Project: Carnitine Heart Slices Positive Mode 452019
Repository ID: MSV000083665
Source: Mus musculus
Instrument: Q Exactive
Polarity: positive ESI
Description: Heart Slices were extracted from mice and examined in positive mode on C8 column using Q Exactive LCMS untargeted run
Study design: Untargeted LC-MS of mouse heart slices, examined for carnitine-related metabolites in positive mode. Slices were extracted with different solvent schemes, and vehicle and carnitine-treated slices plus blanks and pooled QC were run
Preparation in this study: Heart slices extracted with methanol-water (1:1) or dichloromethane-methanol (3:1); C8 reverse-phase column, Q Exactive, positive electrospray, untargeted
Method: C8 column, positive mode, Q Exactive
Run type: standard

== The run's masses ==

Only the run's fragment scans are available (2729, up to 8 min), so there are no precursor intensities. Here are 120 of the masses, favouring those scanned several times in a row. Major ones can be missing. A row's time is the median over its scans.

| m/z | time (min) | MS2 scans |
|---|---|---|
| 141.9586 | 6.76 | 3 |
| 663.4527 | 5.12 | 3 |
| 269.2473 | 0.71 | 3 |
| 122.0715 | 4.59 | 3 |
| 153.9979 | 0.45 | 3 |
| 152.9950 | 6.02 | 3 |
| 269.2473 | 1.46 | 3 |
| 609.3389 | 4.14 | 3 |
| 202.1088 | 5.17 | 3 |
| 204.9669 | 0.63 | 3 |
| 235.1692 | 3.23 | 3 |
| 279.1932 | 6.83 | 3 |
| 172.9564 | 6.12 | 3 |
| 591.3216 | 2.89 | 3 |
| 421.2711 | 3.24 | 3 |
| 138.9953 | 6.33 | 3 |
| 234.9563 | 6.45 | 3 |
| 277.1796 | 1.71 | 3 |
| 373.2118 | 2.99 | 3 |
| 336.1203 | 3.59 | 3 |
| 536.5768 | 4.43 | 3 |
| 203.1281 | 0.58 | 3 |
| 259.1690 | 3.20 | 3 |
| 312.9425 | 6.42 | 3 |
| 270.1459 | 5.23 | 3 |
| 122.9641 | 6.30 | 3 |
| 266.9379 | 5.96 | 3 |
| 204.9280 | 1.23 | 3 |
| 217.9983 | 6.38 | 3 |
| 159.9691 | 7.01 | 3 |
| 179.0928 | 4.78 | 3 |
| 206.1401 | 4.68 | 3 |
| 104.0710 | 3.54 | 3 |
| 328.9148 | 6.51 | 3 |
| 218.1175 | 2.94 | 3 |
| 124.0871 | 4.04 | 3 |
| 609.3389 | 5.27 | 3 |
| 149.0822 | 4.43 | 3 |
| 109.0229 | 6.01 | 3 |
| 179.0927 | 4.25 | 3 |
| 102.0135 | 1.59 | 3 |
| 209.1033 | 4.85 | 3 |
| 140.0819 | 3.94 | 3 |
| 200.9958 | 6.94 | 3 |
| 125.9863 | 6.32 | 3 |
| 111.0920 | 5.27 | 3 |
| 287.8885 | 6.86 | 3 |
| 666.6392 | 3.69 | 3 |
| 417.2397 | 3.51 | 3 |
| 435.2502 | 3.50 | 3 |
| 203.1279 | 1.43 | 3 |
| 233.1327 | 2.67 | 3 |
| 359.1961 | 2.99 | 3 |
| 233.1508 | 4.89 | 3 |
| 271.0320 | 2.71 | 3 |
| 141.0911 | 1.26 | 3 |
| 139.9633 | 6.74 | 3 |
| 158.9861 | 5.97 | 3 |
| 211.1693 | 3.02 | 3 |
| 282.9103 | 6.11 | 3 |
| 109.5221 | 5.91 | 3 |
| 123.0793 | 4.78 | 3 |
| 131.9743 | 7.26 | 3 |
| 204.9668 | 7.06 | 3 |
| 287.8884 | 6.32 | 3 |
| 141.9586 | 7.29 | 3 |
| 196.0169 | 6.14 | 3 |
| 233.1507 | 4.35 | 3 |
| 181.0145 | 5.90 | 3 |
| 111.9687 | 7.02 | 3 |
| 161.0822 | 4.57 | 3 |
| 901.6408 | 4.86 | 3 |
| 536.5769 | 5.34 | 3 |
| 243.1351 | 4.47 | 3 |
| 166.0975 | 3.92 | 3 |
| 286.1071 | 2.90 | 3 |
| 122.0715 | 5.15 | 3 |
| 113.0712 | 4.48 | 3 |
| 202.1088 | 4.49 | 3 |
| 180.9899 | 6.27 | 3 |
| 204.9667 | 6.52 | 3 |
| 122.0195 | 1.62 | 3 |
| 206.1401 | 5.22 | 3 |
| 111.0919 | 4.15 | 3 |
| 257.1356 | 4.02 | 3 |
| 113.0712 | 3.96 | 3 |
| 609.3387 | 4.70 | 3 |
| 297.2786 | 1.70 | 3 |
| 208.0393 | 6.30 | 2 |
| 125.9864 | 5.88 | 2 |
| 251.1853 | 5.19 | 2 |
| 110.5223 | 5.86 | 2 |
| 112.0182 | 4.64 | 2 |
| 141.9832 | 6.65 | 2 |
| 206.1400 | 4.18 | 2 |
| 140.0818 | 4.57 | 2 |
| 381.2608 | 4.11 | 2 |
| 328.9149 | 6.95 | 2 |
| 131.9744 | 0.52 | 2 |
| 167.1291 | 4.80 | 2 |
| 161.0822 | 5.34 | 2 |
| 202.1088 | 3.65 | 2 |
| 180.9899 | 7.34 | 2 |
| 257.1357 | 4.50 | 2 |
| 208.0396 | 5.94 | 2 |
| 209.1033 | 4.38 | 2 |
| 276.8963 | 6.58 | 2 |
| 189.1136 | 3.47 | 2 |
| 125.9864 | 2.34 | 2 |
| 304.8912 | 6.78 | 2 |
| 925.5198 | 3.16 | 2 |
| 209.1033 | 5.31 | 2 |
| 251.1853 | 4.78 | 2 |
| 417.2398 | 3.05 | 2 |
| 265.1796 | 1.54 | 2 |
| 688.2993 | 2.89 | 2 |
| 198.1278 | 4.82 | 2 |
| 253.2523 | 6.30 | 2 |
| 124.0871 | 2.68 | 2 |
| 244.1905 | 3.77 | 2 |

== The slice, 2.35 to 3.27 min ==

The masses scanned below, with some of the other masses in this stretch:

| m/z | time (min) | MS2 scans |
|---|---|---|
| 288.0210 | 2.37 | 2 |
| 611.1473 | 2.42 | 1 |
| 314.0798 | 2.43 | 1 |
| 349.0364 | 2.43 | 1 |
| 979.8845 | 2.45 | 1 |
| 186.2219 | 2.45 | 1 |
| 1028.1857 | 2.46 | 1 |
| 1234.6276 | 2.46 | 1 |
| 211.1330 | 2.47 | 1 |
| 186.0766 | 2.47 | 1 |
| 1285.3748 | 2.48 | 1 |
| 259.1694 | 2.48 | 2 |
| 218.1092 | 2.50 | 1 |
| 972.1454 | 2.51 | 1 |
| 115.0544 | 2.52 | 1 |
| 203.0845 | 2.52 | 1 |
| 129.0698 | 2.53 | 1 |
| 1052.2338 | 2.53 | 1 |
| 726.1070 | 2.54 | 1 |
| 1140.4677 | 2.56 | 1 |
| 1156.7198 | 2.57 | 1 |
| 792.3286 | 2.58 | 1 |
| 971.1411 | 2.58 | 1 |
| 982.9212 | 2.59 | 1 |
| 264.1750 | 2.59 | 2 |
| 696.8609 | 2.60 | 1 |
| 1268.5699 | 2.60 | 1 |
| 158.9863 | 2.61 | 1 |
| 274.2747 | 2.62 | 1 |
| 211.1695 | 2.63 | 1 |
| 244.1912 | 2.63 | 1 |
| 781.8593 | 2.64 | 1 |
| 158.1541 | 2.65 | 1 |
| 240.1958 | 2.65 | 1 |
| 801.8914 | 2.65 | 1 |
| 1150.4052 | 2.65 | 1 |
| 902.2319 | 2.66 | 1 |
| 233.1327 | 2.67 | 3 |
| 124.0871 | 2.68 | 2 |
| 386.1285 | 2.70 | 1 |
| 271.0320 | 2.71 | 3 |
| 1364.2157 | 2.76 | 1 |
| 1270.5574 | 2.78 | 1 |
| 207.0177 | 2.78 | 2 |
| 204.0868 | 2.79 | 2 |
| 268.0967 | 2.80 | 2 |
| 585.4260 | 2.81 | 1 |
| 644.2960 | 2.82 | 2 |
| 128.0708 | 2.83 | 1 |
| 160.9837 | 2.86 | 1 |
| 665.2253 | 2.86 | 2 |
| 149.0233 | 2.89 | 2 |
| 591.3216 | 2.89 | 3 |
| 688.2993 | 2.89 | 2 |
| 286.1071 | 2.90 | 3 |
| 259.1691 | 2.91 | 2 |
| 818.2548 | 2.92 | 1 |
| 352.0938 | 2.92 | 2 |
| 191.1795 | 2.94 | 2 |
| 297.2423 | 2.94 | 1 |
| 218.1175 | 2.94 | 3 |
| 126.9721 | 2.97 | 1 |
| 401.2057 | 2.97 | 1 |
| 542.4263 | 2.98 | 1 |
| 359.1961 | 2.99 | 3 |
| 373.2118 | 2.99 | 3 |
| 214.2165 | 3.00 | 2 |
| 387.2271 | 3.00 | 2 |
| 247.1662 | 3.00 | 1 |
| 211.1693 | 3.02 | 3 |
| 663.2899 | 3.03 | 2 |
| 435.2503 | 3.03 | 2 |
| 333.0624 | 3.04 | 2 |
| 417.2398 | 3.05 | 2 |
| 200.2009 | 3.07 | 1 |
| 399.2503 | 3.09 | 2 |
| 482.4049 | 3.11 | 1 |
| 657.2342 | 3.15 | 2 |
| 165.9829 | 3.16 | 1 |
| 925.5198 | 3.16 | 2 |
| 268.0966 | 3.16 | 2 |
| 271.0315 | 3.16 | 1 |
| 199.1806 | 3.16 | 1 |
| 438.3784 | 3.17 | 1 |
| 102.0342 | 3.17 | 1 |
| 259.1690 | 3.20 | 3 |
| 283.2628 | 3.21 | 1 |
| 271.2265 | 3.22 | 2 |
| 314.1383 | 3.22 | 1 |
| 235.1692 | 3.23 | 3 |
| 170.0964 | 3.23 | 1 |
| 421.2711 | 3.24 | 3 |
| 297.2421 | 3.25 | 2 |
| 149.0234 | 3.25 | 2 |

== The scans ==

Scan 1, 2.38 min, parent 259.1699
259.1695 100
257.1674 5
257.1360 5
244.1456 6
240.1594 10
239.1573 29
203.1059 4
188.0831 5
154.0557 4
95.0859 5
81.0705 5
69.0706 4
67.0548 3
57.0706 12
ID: Fragment formulas: 95.0859 C7H11+, 81.0705 C6H9+, 57.0706 C4H9+. Composition C17H23O2+; not identified further.

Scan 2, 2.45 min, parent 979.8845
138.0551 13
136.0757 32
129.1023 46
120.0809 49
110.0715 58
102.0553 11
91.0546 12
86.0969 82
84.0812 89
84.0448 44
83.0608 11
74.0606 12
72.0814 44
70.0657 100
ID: Low-mass fragments fit 129.1023 C6H13N2O+, 120.0809 C8H10N+, 110.0715 C5H8N3+, 86.0969 C5H12N+, 84.0812 C5H10N+. Commonly read as 120.0809 (phenylalanine immonium), 110.0715 (histidine immonium), 86.0969 (leucine or isoleucine immonium), though other structures fit. No formula scored well. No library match.

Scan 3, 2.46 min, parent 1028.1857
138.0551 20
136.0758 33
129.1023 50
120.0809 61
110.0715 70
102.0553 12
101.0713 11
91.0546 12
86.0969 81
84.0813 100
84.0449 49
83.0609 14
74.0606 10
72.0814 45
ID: Low-mass fragments fit 129.1023 C6H13N2O+, 120.0809 C8H10N+, 110.0715 C5H8N3+, 86.0969 C5H12N+, 84.0813 C5H10N+. Commonly read as 120.0809 (phenylalanine immonium), 110.0715 (histidine immonium), 86.0969 (leucine or isoleucine immonium), though other structures fit. No formula scored well. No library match.

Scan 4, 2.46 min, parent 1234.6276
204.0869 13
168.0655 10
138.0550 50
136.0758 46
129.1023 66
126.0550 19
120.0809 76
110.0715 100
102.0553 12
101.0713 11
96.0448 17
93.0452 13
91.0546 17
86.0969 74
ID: Low-mass fragments fit 138.0550 C7H8NO2+, 129.1023 C6H13N2O+, 120.0809 C8H10N+, 110.0715 C5H8N3+, 86.0969 C5H12N+. Commonly read as 120.0809 (phenylalanine immonium), 110.0715 (histidine immonium), 86.0969 (leucine or isoleucine immonium), though other structures fit. No formula scored well. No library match.

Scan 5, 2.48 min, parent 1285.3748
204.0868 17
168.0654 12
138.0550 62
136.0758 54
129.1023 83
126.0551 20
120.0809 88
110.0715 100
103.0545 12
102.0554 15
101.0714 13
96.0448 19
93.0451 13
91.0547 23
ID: Low-mass fragments fit 138.0550 C7H8NO2+, 136.0758 C8H10NO+, 129.1023 C6H13N2O+, 120.0809 C8H10N+, 110.0715 C5H8N3+. Commonly read as 136.0758 (tyrosine immonium), 120.0809 (phenylalanine immonium), 110.0715 (histidine immonium), though other structures fit. No formula scored well. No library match.

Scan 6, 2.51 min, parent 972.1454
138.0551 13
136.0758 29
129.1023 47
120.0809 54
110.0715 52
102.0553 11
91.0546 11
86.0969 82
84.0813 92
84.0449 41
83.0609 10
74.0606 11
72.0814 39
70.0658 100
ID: Low-mass fragments fit 129.1023 C6H13N2O+, 120.0809 C8H10N+, 110.0715 C5H8N3+, 86.0969 C5H12N+, 84.0813 C5H10N+. Commonly read as 120.0809 (phenylalanine immonium), 110.0715 (histidine immonium), 86.0969 (leucine or isoleucine immonium), though other structures fit. No formula scored well. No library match.

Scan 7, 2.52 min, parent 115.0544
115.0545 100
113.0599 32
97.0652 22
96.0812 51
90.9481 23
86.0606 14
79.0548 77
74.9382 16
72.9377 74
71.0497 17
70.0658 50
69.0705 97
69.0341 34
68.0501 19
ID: No formula scored well. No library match.

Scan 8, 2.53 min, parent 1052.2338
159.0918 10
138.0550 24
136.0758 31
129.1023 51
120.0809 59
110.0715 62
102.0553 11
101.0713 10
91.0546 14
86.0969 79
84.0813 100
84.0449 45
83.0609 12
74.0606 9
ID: Low-mass fragments fit 129.1023 C6H13N2O+, 120.0809 C8H10N+, 110.0715 C5H8N3+, 86.0969 C5H12N+, 84.0813 C5H10N+. Commonly read as 120.0809 (phenylalanine immonium), 110.0715 (histidine immonium), 86.0969 (leucine or isoleucine immonium), though other structures fit. No formula scored well. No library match.

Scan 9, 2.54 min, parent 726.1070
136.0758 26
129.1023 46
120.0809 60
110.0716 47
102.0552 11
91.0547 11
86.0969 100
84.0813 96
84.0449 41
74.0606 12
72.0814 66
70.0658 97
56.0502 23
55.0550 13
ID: Low-mass fragments fit 129.1023 C6H13N2O+, 120.0809 C8H10N+, 110.0716 C5H8N3+, 86.0969 C5H12N+, 84.0813 C5H10N+. Commonly read as 120.0809 (phenylalanine immonium), 110.0716 (histidine immonium), 86.0969 (leucine or isoleucine immonium), though other structures fit. No formula scored well. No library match.

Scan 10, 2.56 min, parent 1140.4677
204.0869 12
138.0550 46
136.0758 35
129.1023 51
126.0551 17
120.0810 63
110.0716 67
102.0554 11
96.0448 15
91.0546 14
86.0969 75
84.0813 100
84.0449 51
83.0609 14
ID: Low-mass fragments fit 129.1023 C6H13N2O+, 120.0810 C8H10N+, 110.0716 C5H8N3+, 86.0969 C5H12N+, 84.0813 C5H10N+. Commonly read as 120.0810 (phenylalanine immonium), 110.0716 (histidine immonium), 86.0969 (leucine or isoleucine immonium), though other structures fit. No formula scored well. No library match.

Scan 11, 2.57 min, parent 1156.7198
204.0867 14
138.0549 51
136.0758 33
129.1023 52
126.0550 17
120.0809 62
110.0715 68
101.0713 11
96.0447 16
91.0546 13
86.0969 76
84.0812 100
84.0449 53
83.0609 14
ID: Low-mass fragments fit 120.0809 C8H10N+, 110.0715 C5H8N3+, 86.0969 C5H12N+, 84.0812 C5H10N+, 84.0449 C4H6NO+. Commonly read as 120.0809 (phenylalanine immonium), 110.0715 (histidine immonium), 86.0969 (leucine or isoleucine immonium), though other structures fit. No formula scored well. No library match.

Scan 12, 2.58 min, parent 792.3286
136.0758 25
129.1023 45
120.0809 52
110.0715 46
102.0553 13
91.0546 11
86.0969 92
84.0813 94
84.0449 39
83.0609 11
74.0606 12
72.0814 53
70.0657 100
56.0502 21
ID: Low-mass fragments fit 129.1023 C6H13N2O+, 120.0809 C8H10N+, 110.0715 C5H8N3+, 86.0969 C5H12N+, 84.0813 C5H10N+. Commonly read as 120.0809 (phenylalanine immonium), 110.0715 (histidine immonium), 86.0969 (leucine or isoleucine immonium), though other structures fit. No formula scored well. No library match.

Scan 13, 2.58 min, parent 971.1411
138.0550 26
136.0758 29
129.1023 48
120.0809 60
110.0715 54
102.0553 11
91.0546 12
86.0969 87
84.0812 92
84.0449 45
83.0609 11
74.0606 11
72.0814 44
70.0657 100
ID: Low-mass fragments fit 129.1023 C6H13N2O+, 120.0809 C8H10N+, 110.0715 C5H8N3+, 86.0969 C5H12N+, 84.0812 C5H10N+. Commonly read as 120.0809 (phenylalanine immonium), 110.0715 (histidine immonium), 86.0969 (leucine or isoleucine immonium), though other structures fit. No formula scored well. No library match.

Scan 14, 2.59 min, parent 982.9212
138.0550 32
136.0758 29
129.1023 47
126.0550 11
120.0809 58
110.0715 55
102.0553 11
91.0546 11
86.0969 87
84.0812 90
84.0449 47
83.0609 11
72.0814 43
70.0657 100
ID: Low-mass fragments fit 129.1023 C6H13N2O+, 120.0809 C8H10N+, 110.0715 C5H8N3+, 86.0969 C5H12N+, 84.0812 C5H10N+. Commonly read as 120.0809 (phenylalanine immonium), 110.0715 (histidine immonium), 86.0969 (leucine or isoleucine immonium), though other structures fit. No formula scored well. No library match.

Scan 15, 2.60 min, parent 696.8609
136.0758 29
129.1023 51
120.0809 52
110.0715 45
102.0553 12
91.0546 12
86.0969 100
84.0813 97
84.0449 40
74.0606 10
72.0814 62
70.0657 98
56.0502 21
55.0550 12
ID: Low-mass fragments fit 129.1023 C6H13N2O+, 120.0809 C8H10N+, 110.0715 C5H8N3+, 86.0969 C5H12N+, 84.0813 C5H10N+. Commonly read as 120.0809 (phenylalanine immonium), 110.0715 (histidine immonium), 86.0969 (leucine or isoleucine immonium), though other structures fit. No formula scored well. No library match.

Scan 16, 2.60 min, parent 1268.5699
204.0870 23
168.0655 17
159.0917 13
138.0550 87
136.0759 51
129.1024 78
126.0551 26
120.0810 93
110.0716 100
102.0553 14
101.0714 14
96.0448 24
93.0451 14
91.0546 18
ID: Low-mass fragments fit 138.0550 C7H8NO2+, 136.0759 C8H10NO+, 129.1024 C6H13N2O+, 120.0810 C8H10N+, 110.0716 C5H8N3+. Commonly read as 136.0759 (tyrosine immonium), 120.0810 (phenylalanine immonium), 110.0716 (histidine immonium), though other structures fit. No formula scored well. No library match.

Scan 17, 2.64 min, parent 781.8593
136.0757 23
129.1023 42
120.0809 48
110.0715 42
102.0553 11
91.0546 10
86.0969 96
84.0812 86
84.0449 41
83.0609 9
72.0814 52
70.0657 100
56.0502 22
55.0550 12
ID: Low-mass fragments fit 120.0809 C8H10N+, 110.0715 C5H8N3+, 86.0969 C5H12N+, 84.0812 C5H10N+, 72.0814 C4H10N+. Commonly read as 120.0809 (phenylalanine immonium), 110.0715 (histidine immonium), 86.0969 (leucine or isoleucine immonium), though other structures fit. No formula scored well. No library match.

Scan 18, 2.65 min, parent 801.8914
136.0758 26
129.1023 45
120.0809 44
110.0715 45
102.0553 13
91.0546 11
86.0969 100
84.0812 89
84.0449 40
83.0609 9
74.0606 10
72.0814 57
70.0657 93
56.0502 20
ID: Low-mass fragments fit 129.1023 C6H13N2O+, 120.0809 C8H10N+, 110.0715 C5H8N3+, 86.0969 C5H12N+, 84.0812 C5H10N+. Commonly read as 120.0809 (phenylalanine immonium), 110.0715 (histidine immonium), 86.0969 (leucine or isoleucine immonium), though other structures fit. No formula scored well. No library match.

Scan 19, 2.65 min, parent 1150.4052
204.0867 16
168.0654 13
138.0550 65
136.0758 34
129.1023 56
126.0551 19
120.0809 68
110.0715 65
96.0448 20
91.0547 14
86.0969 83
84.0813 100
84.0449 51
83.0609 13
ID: Low-mass fragments fit 138.0550 C7H8NO2+, 120.0809 C8H10N+, 110.0715 C5H8N3+, 86.0969 C5H12N+, 84.0813 C5H10N+. Commonly read as 120.0809 (phenylalanine immonium), 110.0715 (histidine immonium), 86.0969 (leucine or isoleucine immonium), though other structures fit. No formula scored well. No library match.

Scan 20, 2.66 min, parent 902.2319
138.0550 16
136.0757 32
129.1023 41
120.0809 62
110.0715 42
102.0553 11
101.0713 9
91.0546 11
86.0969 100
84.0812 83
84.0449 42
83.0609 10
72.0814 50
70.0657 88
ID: Low-mass fragments fit 120.0809 C8H10N+, 86.0969 C5H12N+, 84.0812 C5H10N+, 84.0449 C4H6NO+, 72.0814 C4H10N+. Commonly read as 120.0809 (phenylalanine immonium), 86.0969 (leucine or isoleucine immonium), 84.0812 (lysine or pipecolate immonium), though other structures fit. No formula scored well. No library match.

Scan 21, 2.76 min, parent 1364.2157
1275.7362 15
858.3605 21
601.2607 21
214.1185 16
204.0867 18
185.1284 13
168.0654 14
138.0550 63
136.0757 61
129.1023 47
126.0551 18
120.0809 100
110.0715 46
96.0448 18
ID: Low-mass fragments fit 138.0550 C7H8NO2+, 136.0757 C8H10NO+, 129.1023 C6H13N2O+, 120.0809 C8H10N+, 110.0715 C5H8N3+. Commonly read as 136.0757 (tyrosine immonium), 120.0809 (phenylalanine immonium), 110.0715 (histidine immonium), though other structures fit. No formula scored well. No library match.

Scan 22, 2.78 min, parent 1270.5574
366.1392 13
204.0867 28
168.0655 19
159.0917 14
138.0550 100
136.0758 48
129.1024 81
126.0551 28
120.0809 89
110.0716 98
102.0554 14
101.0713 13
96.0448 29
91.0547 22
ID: Low-mass fragments fit 138.0550 C7H8NO2+, 136.0758 C8H10NO+, 129.1024 C6H13N2O+, 120.0809 C8H10N+, 110.0716 C5H8N3+. Commonly read as 136.0758 (tyrosine immonium), 120.0809 (phenylalanine immonium), 110.0716 (histidine immonium), though other structures fit. No formula scored well. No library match.

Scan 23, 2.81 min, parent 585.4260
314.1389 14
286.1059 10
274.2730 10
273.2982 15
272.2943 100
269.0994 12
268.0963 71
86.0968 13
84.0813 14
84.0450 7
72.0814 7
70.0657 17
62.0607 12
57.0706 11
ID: Assigned ions: 314.1389 C18H20NO4+, 272.2943 C17H38NO+, 268.0963 C16H14NO3+, 70.0657 C4H8N+. Tentative composition C35H57N2O5+. Confidence 0.60.

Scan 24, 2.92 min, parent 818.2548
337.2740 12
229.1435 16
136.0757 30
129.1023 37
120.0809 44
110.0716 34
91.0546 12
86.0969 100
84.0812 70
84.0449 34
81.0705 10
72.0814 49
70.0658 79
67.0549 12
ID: Low-mass fragments fit 129.1023 C6H13N2O+, 120.0809 C8H10N+, 86.0969 C5H12N+, 84.0812 C5H10N+, 84.0449 C4H6NO+. Commonly read as 120.0809 (phenylalanine immonium), 86.0969 (leucine or isoleucine immonium), 84.0812 (lysine or pipecolate immonium), though other structures fit. No formula scored well. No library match.

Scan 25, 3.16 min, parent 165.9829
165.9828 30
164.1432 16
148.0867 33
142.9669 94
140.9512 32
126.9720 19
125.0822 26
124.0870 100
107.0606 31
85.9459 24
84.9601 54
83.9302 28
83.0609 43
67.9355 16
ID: Reads as inorganic or metal-containing ion. A better scan would help confirm this. Confidence 0.78.

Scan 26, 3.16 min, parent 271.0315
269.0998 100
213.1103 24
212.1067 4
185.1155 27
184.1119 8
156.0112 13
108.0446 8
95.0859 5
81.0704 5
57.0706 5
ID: Fragments: 156.0112 C6H6NO2S+, 108.0446 C6H6NO+, 95.0859 C7H11+, 81.0704 C6H9+. Composition C9H11N4O2S2+; not identified further. Much of the strong signal is not assigned to this ion.

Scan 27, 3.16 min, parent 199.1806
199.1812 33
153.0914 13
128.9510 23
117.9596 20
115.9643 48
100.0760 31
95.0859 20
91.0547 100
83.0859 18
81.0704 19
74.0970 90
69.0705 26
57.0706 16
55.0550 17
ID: Tentative composition C11H23N2O+. The call may need more than this one scan. Confidence 0.81.
Chance of each structure for C11H22N2O [M+H]+: 3-cyclohexyl-1,1-diethylurea, CCN(CC)C(=O)NC1CCCCC1 0.23; none of these 0.77

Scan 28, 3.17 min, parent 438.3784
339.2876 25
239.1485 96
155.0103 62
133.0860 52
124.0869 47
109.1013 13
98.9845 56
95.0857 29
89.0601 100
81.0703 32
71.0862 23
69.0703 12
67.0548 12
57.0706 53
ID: Assigned ions: 239.1485 C10H23O6+, 109.1013 C8H13+, 95.0857 C7H11+, 81.0703 C6H9+, 71.0862 C5H11+, 57.0706 C4H9+. Tentative composition C23H52NO6+. Confidence 0.63.

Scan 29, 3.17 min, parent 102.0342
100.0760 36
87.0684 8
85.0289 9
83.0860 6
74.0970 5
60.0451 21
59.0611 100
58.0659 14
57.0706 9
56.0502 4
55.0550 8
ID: No formula scored well. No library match.

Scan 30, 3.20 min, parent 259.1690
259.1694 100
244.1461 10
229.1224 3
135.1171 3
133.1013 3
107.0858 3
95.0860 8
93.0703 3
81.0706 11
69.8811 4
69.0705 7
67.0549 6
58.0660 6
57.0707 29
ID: Composition C17H23O2+; not identified further. Confidence 1.00.
Chance of each structure for C17H26O4 [M+H-2H2O]+: Embelin, CCCCCCCCCCCC1=C(O)C(=O)C=C(O)C1=O 0.12; none of these 0.88

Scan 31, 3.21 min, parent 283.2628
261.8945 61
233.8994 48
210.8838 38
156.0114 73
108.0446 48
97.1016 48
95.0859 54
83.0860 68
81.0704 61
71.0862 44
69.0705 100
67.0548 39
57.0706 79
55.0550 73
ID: Assigned product ions: 83.0860 C6H11+, 69.0705 C5H9+, 57.0706 C4H9+, 55.0550 C4H7+. C18H35O2+; most likely C18H34O2 as [M+H]+. No structure assigned. Confidence 0.75.

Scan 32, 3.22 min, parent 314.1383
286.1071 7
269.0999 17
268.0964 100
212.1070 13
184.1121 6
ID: Fragment formulas: 286.1071 C16H16NO4+, 268.0964 C16H14NO3+, 212.1070 C14H14NO+, 184.1121 C13H14N+. Composition C18H20NO4+; not identified further. Confidence 1.00. Class: Coumarins and derivatives.

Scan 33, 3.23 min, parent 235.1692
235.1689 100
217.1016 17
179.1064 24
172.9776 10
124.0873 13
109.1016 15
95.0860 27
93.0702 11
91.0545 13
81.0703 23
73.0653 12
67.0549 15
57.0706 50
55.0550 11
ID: C15H23O2+; most likely C15H22O2 as [M+H]+. No structure assigned. Confidence 0.92.
Chance of each structure for C15H22O2 [M+H]+: 3,5-Ditert-butyl-4-hydroxybenzaldehyde, CC(C)(C)c1cc(C=O)cc(C(C)(C)C)c1O 0.11; 3,5-Di-tert-butylsalicylaldehyde, CC(C)(C)c1cc(C=O)c(O)c(C(C)(C)C)c1 0.11; 3,5-Di-tert-butylbenzoic acid, CC(C)(C)c1cc(C(=O)O)cc(C(C)(C)C)c1 0.04; none of these 0.74

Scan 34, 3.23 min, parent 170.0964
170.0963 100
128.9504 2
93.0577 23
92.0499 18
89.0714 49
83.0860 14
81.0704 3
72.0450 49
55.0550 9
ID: Losses from the precursor: C6H6 to 92.0499. Peaks explained: 92.0499 C6H6N+, 81.0704 C6H9+, 55.0550 C4H7+. Composition C12H12N+; not identified further.

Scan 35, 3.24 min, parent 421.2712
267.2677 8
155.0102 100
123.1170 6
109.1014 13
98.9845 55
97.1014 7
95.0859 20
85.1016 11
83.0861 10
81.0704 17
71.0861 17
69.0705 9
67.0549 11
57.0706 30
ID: Assigned product ions: 155.0102 C3H8O5P+, 98.9845 H4O4P+, 95.0859 C7H11+, 81.0704 C6H9+, 71.0861 C5H11+, 57.0706 C4H9+. Tentative composition C21H42O6P+. Confidence 0.74.
Chance of each structure for C21H41O6P [M+H]+: CPA(18:0/0:0), CCCCCCCCCCCCCCCCCC(=O)OCC1COP(=O)(O)O1 0.41; none of these 0.59

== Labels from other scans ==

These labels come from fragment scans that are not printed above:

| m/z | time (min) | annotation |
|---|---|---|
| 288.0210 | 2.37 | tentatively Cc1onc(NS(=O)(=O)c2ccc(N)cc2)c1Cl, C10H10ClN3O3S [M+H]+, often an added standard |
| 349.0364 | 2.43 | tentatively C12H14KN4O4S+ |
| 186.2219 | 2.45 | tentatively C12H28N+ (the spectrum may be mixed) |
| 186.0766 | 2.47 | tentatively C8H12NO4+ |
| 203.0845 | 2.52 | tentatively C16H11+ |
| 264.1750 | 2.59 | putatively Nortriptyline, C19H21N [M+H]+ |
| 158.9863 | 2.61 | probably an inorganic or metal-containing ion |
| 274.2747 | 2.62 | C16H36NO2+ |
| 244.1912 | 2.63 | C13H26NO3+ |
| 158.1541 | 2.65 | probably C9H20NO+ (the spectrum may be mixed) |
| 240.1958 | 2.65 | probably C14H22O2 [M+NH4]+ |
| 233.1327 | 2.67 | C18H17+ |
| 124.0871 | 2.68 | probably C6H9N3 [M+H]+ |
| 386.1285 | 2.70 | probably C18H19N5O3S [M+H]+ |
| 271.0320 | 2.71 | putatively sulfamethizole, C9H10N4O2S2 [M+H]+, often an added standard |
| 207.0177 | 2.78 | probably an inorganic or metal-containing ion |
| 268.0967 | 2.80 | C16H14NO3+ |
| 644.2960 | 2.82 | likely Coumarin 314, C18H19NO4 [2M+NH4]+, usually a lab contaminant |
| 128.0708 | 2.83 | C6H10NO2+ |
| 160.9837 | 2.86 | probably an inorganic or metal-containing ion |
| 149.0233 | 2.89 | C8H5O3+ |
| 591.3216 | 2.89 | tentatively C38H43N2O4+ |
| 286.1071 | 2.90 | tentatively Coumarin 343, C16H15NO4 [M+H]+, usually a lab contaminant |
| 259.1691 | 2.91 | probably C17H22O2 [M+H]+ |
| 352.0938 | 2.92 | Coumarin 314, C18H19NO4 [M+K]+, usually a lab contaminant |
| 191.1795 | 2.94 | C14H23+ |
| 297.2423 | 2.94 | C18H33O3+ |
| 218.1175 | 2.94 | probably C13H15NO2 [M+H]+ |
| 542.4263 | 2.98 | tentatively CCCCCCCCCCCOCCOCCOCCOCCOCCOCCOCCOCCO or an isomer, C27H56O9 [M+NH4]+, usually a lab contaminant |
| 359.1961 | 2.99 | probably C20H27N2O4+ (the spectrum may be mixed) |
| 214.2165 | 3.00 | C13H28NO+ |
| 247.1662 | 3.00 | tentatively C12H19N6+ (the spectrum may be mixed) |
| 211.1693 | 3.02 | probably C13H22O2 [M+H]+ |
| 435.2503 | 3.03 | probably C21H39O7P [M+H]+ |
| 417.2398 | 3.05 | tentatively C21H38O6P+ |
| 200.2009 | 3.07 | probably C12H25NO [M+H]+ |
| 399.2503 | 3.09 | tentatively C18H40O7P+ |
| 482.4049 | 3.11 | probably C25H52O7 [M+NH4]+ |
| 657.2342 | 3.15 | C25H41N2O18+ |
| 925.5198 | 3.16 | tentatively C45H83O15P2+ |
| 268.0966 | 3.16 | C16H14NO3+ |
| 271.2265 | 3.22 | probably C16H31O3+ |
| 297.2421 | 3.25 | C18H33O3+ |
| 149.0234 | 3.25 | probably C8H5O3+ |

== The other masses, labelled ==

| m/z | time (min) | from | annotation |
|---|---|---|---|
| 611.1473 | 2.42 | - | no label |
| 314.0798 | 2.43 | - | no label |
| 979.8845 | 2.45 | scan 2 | no label |
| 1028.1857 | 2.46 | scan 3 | no label |
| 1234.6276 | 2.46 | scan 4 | no label |
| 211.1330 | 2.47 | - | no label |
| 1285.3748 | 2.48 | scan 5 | no label |
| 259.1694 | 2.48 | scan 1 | probably C17H23O2+ |
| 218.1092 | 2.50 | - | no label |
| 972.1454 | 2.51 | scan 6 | no label |
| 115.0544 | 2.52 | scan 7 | no label |
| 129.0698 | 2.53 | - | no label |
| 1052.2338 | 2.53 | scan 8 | no label |
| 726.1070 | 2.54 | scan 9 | no label |
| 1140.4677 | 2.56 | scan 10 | no label |
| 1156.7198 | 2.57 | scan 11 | no label |
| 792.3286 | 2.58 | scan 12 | no label |
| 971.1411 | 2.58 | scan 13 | no label |
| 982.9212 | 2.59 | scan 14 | no label |
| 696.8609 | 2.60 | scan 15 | no label |
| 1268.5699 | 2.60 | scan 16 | no label |
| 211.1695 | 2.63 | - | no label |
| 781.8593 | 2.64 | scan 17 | no label |
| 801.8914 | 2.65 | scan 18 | no label |
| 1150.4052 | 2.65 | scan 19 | no label |
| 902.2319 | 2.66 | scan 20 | no label |
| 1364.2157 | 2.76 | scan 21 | no label |
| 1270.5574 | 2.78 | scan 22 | no label |
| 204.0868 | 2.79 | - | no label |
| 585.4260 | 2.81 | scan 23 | tentatively C35H57N2O5+ |
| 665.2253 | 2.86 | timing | probably [2M+K]+ of the molecule that gives 352.0938 (Coumarin 314), usually a lab contaminant |
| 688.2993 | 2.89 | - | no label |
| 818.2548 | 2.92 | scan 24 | no label |
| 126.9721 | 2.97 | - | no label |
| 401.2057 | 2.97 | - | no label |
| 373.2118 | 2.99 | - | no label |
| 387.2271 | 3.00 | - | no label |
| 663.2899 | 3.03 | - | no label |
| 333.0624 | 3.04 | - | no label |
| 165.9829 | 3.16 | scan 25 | probably an inorganic or metal-containing ion |
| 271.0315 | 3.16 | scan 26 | probably C9H11N4O2S2+ (the spectrum may be mixed) |
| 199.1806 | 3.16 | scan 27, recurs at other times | tentatively C11H23N2O+ (perhaps background, or a peak's tail) |
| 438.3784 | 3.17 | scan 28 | tentatively C23H52NO6+ |
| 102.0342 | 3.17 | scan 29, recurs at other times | no label (perhaps background, or a peak's tail) |
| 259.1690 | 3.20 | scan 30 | C17H23O2+ |
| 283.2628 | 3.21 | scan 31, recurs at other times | probably C18H34O2 [M+H]+ (perhaps background, or a peak's tail) |
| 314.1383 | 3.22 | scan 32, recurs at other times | C18H20NO4+ (perhaps background, or a peak's tail) |
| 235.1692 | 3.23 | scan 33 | probably C15H22O2 [M+H]+ |
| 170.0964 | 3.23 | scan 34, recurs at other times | probably C12H12N+ (perhaps background, or a peak's tail) |
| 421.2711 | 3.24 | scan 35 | tentatively C21H42O6P+ |

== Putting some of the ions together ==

- At 2.92 min, 2 masses probably come from one molecule, Coumarin 314 (C18H19NO4), usually a lab contaminant: 352.0938 [M+K]+ and 665.2253 [2M+K]+.